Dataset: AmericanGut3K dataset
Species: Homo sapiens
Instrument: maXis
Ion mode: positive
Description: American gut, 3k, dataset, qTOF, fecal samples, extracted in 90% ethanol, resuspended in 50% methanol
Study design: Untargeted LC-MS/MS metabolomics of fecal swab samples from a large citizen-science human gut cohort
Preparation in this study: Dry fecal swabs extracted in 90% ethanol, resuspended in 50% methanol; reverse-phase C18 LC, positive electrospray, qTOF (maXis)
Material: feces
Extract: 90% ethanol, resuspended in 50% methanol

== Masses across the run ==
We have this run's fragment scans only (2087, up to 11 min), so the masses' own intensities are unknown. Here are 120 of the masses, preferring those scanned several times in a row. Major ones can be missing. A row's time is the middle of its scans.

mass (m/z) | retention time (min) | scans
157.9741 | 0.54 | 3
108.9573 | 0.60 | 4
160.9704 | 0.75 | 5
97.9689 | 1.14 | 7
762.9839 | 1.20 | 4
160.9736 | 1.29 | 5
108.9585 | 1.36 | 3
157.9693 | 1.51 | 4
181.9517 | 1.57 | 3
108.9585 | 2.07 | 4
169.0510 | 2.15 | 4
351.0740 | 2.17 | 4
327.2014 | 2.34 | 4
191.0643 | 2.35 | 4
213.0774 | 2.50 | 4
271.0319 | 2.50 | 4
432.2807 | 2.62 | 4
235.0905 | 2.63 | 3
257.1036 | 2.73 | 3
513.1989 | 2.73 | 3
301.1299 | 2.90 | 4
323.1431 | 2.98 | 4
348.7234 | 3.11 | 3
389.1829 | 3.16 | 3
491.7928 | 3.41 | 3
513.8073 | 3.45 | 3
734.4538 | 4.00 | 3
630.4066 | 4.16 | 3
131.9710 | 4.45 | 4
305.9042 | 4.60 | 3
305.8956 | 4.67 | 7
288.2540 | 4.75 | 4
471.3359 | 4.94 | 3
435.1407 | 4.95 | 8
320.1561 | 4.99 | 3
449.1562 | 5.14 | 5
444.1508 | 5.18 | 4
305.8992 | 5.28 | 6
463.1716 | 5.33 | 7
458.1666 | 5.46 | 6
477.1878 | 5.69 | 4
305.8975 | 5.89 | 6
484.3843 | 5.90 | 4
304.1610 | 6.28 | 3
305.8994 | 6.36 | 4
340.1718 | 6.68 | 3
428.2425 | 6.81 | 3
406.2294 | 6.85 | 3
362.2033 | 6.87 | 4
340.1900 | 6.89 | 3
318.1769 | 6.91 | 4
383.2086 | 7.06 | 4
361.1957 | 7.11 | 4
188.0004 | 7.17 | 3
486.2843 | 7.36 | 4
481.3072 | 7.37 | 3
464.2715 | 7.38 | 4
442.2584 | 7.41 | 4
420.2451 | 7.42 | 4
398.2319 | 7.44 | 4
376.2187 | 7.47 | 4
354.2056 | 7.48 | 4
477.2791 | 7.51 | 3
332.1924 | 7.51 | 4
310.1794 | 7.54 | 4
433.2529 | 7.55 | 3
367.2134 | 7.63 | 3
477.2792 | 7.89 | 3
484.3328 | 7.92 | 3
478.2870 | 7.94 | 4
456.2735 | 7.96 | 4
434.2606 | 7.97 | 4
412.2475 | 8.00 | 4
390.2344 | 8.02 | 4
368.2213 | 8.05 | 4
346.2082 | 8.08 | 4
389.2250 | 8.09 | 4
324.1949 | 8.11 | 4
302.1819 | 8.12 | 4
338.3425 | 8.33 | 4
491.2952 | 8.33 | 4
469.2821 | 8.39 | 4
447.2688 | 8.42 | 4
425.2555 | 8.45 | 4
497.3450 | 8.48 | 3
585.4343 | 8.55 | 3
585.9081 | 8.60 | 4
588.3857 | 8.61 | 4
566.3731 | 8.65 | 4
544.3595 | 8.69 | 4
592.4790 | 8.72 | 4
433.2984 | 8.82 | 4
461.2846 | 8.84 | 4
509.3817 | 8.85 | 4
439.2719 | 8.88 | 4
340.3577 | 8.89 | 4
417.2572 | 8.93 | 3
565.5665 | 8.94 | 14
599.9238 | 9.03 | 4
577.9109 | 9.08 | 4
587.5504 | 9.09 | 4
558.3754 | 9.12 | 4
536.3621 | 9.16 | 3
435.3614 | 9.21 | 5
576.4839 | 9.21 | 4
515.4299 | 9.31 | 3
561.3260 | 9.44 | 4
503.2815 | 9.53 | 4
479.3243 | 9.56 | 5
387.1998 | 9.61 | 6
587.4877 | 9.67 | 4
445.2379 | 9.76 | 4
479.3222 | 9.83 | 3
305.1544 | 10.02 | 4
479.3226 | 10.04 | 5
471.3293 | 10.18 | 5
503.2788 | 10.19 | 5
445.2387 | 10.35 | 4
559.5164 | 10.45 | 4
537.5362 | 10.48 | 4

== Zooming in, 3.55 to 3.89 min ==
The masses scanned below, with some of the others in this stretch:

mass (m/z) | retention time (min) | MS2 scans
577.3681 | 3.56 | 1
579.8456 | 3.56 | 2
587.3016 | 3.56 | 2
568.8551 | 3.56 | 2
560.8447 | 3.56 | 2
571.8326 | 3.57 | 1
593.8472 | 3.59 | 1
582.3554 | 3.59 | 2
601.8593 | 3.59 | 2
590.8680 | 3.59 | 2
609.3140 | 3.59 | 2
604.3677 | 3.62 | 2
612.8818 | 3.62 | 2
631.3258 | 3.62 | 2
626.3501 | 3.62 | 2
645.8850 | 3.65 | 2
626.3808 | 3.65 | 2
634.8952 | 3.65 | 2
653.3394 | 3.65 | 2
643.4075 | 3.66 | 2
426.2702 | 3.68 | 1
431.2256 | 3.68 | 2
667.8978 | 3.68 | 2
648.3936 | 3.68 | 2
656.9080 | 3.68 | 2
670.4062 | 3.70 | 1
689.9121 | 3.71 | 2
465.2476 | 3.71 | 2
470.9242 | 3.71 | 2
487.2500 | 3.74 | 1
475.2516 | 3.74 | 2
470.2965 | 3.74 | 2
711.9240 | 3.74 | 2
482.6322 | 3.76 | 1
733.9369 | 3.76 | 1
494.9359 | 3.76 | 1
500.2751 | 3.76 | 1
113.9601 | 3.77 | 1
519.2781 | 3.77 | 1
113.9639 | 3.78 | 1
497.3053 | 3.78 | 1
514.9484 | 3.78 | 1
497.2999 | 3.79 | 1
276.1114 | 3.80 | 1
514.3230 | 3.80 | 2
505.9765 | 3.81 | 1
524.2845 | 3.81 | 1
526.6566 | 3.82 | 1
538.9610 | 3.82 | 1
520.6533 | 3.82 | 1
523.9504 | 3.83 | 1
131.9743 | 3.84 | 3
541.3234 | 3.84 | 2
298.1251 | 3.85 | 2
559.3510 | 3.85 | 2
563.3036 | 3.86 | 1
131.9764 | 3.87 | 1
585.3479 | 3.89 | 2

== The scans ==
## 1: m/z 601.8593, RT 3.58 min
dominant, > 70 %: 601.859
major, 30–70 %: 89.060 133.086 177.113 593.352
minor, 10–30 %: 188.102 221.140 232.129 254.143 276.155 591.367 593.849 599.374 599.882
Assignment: No confident formula. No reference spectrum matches.

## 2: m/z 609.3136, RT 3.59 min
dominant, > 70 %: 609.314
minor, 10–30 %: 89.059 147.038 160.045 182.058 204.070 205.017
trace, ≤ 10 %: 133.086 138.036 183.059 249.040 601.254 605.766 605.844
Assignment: No confident formula. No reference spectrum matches.

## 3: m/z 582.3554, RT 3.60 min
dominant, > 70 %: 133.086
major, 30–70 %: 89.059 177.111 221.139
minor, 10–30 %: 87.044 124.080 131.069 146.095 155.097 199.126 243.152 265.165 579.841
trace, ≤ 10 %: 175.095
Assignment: No confident formula. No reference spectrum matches.

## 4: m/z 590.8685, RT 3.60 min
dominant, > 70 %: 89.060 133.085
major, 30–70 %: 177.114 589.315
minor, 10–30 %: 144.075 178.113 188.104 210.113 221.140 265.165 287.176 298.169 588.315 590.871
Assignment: No confident formula. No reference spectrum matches.

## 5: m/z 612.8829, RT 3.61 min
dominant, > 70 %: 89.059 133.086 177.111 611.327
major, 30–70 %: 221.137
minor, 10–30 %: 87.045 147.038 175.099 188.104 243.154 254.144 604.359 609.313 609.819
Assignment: No confident formula. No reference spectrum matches.

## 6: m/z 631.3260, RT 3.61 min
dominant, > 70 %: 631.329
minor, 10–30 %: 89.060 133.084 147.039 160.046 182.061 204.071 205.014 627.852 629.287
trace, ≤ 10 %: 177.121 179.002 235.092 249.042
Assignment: No confident formula. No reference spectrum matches.

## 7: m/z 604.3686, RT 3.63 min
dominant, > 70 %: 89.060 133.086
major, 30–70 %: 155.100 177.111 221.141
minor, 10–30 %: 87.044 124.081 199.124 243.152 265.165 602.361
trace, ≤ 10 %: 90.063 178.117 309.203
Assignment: Tentative composition C30H54NO11+. A better scan would help confirm this. Estimated probability 0.89.
Annotated peaks:
87.044 C4H7O2+
89.060 C4H9O2+
133.086 C6H13O3+
177.111 C8H17O4+
221.141 C13H19NO2+•
265.165 C12H25O6+

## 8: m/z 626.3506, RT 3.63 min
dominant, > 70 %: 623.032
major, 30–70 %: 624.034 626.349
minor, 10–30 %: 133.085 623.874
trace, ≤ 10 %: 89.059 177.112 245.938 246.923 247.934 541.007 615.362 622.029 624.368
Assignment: Tentative composition C30H53NNaO11+. This ion alone may not settle the call. Some main peaks are unassigned, so the spectrum may be mixed.

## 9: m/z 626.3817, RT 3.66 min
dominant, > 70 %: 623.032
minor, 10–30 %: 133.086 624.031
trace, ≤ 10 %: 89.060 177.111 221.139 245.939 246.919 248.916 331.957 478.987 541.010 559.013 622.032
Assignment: No confident formula. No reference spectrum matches.

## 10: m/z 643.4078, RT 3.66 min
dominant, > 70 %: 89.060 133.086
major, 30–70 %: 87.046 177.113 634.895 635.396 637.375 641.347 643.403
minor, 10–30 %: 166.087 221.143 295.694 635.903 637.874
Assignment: No confident formula. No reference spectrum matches.

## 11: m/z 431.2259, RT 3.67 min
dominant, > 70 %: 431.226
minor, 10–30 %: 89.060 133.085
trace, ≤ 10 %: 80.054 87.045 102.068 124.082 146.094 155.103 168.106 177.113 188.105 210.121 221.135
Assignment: The ion is C19H36NaO9+. This ion alone may not settle the call.

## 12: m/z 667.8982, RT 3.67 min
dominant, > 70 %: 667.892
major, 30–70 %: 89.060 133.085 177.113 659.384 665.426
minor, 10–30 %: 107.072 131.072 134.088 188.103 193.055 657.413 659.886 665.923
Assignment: No confident formula. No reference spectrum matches.

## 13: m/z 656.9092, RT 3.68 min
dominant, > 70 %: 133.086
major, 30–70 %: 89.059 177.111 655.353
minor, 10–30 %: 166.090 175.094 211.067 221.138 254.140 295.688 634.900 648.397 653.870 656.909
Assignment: No confident formula. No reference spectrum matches.

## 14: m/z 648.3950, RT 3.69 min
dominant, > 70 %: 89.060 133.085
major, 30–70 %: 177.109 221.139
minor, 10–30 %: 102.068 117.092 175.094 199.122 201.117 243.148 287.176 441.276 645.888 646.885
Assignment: Tentative composition C32H58NO12+. Estimated probability 0.76.
Annotated peaks:
89.060 C4H9O2+
117.092 C6H13O2+
133.085 C6H13O3+
221.139 C10H21O5+

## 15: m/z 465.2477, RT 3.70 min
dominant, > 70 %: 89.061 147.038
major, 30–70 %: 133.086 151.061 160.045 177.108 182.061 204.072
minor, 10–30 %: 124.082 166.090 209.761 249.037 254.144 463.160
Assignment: No confident formula. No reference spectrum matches.

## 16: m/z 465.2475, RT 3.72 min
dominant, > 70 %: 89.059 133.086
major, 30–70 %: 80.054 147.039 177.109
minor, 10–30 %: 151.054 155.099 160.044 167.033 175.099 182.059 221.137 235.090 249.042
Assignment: No confident formula. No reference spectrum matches.

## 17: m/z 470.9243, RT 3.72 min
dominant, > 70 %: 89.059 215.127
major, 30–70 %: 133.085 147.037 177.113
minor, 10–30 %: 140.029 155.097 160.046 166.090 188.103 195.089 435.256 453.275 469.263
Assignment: No confident formula. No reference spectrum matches.

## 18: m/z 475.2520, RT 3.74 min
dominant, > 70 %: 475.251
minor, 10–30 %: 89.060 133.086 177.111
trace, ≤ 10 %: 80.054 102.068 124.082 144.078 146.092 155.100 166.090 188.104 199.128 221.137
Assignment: C21H40NaO10+; most likely C21H40O10 as [M+Na]+. No structure assigned. This ion alone may not settle the call. Estimated probability 0.79.
Annotated peaks:
89.060 C4H9O2+
133.086 C6H13O3+
177.111 C8H17O4+
221.137 C10H21O5+
475.251 C21H40NaO10+ (precursor)

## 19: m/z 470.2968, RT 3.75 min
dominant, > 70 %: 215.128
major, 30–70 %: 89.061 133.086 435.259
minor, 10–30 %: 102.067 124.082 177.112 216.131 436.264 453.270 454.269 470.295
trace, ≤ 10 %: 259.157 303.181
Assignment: Appears at about the same time as scan 18, and together they fit one molecule, C21H40O10, as [M+Na]+ there and [M+NH4]+ here. So this ion is probably C21H44NO10+.
Annotated peaks:
89.061 C4H9O2+
133.086 C6H13O3+
177.112 C8H17O4+
215.128 C11H19O4+
435.259 C21H39O9+ (loss of H2O + NH3)
453.270 C21H41O10+ (loss of NH3)
470.295 C21H44NO10+ (precursor)
Candidates for C21H40O10 [M+NH4]+, with the chance of each:
O=C(O)CCCCCCCC(=O)OCCOCCOCCOCCOCCOCCO (in silico): 17%
none of these: 83%

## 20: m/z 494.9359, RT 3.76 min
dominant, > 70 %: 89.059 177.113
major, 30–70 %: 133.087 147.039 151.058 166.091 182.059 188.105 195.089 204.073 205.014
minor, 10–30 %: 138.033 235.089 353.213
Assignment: No confident formula. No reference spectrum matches.

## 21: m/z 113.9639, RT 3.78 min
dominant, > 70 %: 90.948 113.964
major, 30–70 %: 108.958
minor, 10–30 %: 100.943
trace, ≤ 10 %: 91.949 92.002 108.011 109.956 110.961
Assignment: Likely inorganic or metal-containing ion. Estimated probability 0.80.

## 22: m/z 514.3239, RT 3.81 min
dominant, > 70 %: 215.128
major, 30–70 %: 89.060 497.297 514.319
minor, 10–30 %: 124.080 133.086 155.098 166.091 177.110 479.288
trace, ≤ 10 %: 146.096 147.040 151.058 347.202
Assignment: C23H48NO11+; most likely C23H44O11 as [M+NH4]+. No structure assigned. Estimated probability 0.88.
Annotated peaks:
89.060 C4H9O2+
133.086 C6H13O3+
215.128 C11H19O4+
497.297 C23H45O11+ (loss of NH3)
514.319 C23H48NO11+ (precursor)
Candidates for C23H44O11 [M+NH4]+, with the chance of each:
O=C(O)CCCCCCCC(=O)OCCOCCOCCOCCOCCOCCOCCO (in silico): 18%
none of these: 82%

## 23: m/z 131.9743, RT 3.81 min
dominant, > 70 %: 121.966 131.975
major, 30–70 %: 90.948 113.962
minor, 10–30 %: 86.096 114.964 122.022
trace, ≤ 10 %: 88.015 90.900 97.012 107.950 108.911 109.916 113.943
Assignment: Likely inorganic or metal-containing ion. Estimated probability 0.80.

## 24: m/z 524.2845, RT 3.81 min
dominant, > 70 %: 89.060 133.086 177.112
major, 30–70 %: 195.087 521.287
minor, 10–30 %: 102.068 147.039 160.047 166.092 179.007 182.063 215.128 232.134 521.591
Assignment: No confident formula. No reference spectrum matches.

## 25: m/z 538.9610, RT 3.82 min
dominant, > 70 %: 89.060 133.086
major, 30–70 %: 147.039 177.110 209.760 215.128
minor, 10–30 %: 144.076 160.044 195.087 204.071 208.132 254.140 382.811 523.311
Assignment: No confident formula. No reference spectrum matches.

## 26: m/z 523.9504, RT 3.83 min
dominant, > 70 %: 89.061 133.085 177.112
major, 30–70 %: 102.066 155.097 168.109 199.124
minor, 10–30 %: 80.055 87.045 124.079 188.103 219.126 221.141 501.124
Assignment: No confident formula. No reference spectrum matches.

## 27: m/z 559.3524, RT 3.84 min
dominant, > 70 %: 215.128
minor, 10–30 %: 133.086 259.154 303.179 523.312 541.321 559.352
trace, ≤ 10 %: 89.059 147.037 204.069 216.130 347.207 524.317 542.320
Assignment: No confident formula. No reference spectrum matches.

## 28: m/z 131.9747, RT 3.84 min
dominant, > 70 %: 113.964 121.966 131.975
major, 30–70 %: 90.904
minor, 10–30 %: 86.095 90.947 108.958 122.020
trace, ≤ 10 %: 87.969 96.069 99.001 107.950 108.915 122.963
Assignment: Likely inorganic or metal-containing ion. Estimated probability 0.80.

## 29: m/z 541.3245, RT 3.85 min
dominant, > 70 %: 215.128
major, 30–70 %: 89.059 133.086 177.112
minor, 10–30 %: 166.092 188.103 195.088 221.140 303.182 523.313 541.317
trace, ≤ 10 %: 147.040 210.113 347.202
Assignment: C25H49O12+; most likely C25H48O12 as [M+H]+. No structure assigned. A better scan would help confirm this. Estimated probability 0.84.
Annotated peaks:
89.059 C4H9O2+
133.086 C6H13O3+
177.112 C8H17O4+
215.128 C11H19O4+
523.313 C25H47O11+ (loss of H2O)
541.317 C25H49O12+ (precursor)
Candidates for C25H48O12 [M+H]+, with the chance of each:
O=C(O)CCCCCCCC(=O)OCCOCCOCCOCCOCCOCCOCCOCCO (in silico): 15%
none of these: 85%

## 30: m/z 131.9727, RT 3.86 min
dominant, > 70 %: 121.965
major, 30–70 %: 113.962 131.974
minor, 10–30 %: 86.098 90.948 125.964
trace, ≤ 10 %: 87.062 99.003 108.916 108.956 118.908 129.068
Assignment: Likely inorganic or metal-containing ion. Estimated probability 0.80.

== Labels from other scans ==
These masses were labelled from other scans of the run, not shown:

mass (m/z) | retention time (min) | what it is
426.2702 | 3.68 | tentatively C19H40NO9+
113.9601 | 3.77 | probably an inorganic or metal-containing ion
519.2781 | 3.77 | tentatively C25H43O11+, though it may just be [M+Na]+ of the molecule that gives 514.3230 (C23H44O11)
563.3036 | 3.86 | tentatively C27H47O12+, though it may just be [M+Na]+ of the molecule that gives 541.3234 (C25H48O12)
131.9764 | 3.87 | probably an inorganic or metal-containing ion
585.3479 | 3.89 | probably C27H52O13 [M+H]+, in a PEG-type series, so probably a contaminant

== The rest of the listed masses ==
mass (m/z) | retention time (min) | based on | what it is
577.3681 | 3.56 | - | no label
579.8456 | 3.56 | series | likely a PEG-type polymer or detergent, one of a series with steps of C2H4O
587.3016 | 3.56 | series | likely a PEG-type polymer or detergent, one of a series with steps of C2H4O
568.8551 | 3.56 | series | likely a PEG-type polymer or detergent, one of a series with steps of C2H4O
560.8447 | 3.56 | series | likely a PEG-type polymer or detergent, one of a series with steps of C2H4O
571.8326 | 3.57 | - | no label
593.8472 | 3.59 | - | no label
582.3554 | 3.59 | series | likely a PEG-type polymer or detergent, one of a series with steps of C2H4O
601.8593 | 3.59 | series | likely a PEG-type polymer or detergent, one of a series with steps of C2H4O
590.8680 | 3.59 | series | likely a PEG-type polymer or detergent, one of a series with steps of C2H4O
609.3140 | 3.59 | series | likely a PEG-type polymer or detergent, one of a series with steps of C2H4O
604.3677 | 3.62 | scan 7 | tentatively C30H54NO11+, in a PEG-type series, so probably a contaminant
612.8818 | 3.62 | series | likely a PEG-type polymer or detergent, one of a series with steps of C2H4O
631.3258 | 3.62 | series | likely a PEG-type polymer or detergent, one of a series with steps of C2H4O
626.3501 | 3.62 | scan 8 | tentatively C30H53NNaO11+ (the spectrum may be mixed)
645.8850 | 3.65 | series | likely a PEG-type polymer or detergent, one of a series with steps of C2H4O
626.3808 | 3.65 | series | likely a PEG-type polymer or detergent, one of a series with steps of C2H4O
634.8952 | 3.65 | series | likely a PEG-type polymer or detergent, one of a series with steps of C2H4O
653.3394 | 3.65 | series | likely a PEG-type polymer or detergent, one of a series with steps of C2H4O
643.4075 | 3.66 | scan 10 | no label
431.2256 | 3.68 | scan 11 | probably C19H36NaO9+
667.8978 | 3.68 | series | likely a PEG-type polymer or detergent, one of a series with steps of C2H4O
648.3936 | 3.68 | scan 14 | tentatively C32H58NO12+, in a PEG-type series, so probably a contaminant
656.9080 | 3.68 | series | likely a PEG-type polymer or detergent, one of a series with steps of C2H4O
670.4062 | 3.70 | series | likely a PEG-type polymer or detergent, one of a series with steps of C2H4O
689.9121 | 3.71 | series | likely a PEG-type polymer or detergent, one of a series with steps of C2H4O
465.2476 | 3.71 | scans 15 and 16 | no label
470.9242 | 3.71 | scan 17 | no label
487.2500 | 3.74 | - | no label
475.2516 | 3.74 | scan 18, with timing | probably [M+Na]+ of the molecule that gives 470.2965 (C21H40O10)
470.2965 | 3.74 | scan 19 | probably C21H40O10 [M+NH4]+
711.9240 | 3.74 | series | likely a PEG-type polymer or detergent, one of a series with steps of C2H4O
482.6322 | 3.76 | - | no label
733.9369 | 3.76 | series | likely a PEG-type polymer or detergent, one of a series with steps of C2H4O
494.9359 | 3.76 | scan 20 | no label
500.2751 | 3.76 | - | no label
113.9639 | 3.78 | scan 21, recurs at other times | probably an inorganic or metal-containing ion (perhaps background, or a peak's tail)
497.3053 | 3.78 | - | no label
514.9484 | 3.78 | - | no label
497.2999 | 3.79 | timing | probably [M+H]+ of the molecule that gives 514.3230 (C23H44O11)
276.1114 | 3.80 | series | likely a PEG-type polymer or detergent, one of a series with steps of C2H4O
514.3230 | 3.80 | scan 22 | probably C23H44O11 [M+NH4]+
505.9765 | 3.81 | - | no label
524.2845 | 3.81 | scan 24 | no label
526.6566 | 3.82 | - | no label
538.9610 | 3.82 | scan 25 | no label
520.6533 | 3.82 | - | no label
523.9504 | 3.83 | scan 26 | no label
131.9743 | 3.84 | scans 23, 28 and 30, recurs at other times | probably an inorganic or metal-containing ion (perhaps background, or a peak's tail)
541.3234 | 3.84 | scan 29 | probably C25H48O12 [M+H]+, in a PEG-type series, so probably a contaminant
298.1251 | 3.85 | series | likely a PEG-type polymer or detergent, one of a series with steps of C2H4O
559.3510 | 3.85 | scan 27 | no label

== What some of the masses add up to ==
- At 3.74 min, 2 masses probably come from one molecule, C21H40O10: 470.2965 [M+NH4]+ and 475.2516 [M+Na]+.
- At 3.80 min, 2 masses probably come from one molecule, C23H44O11: 514.3230 [M+NH4]+ and 497.2999 [M+H]+.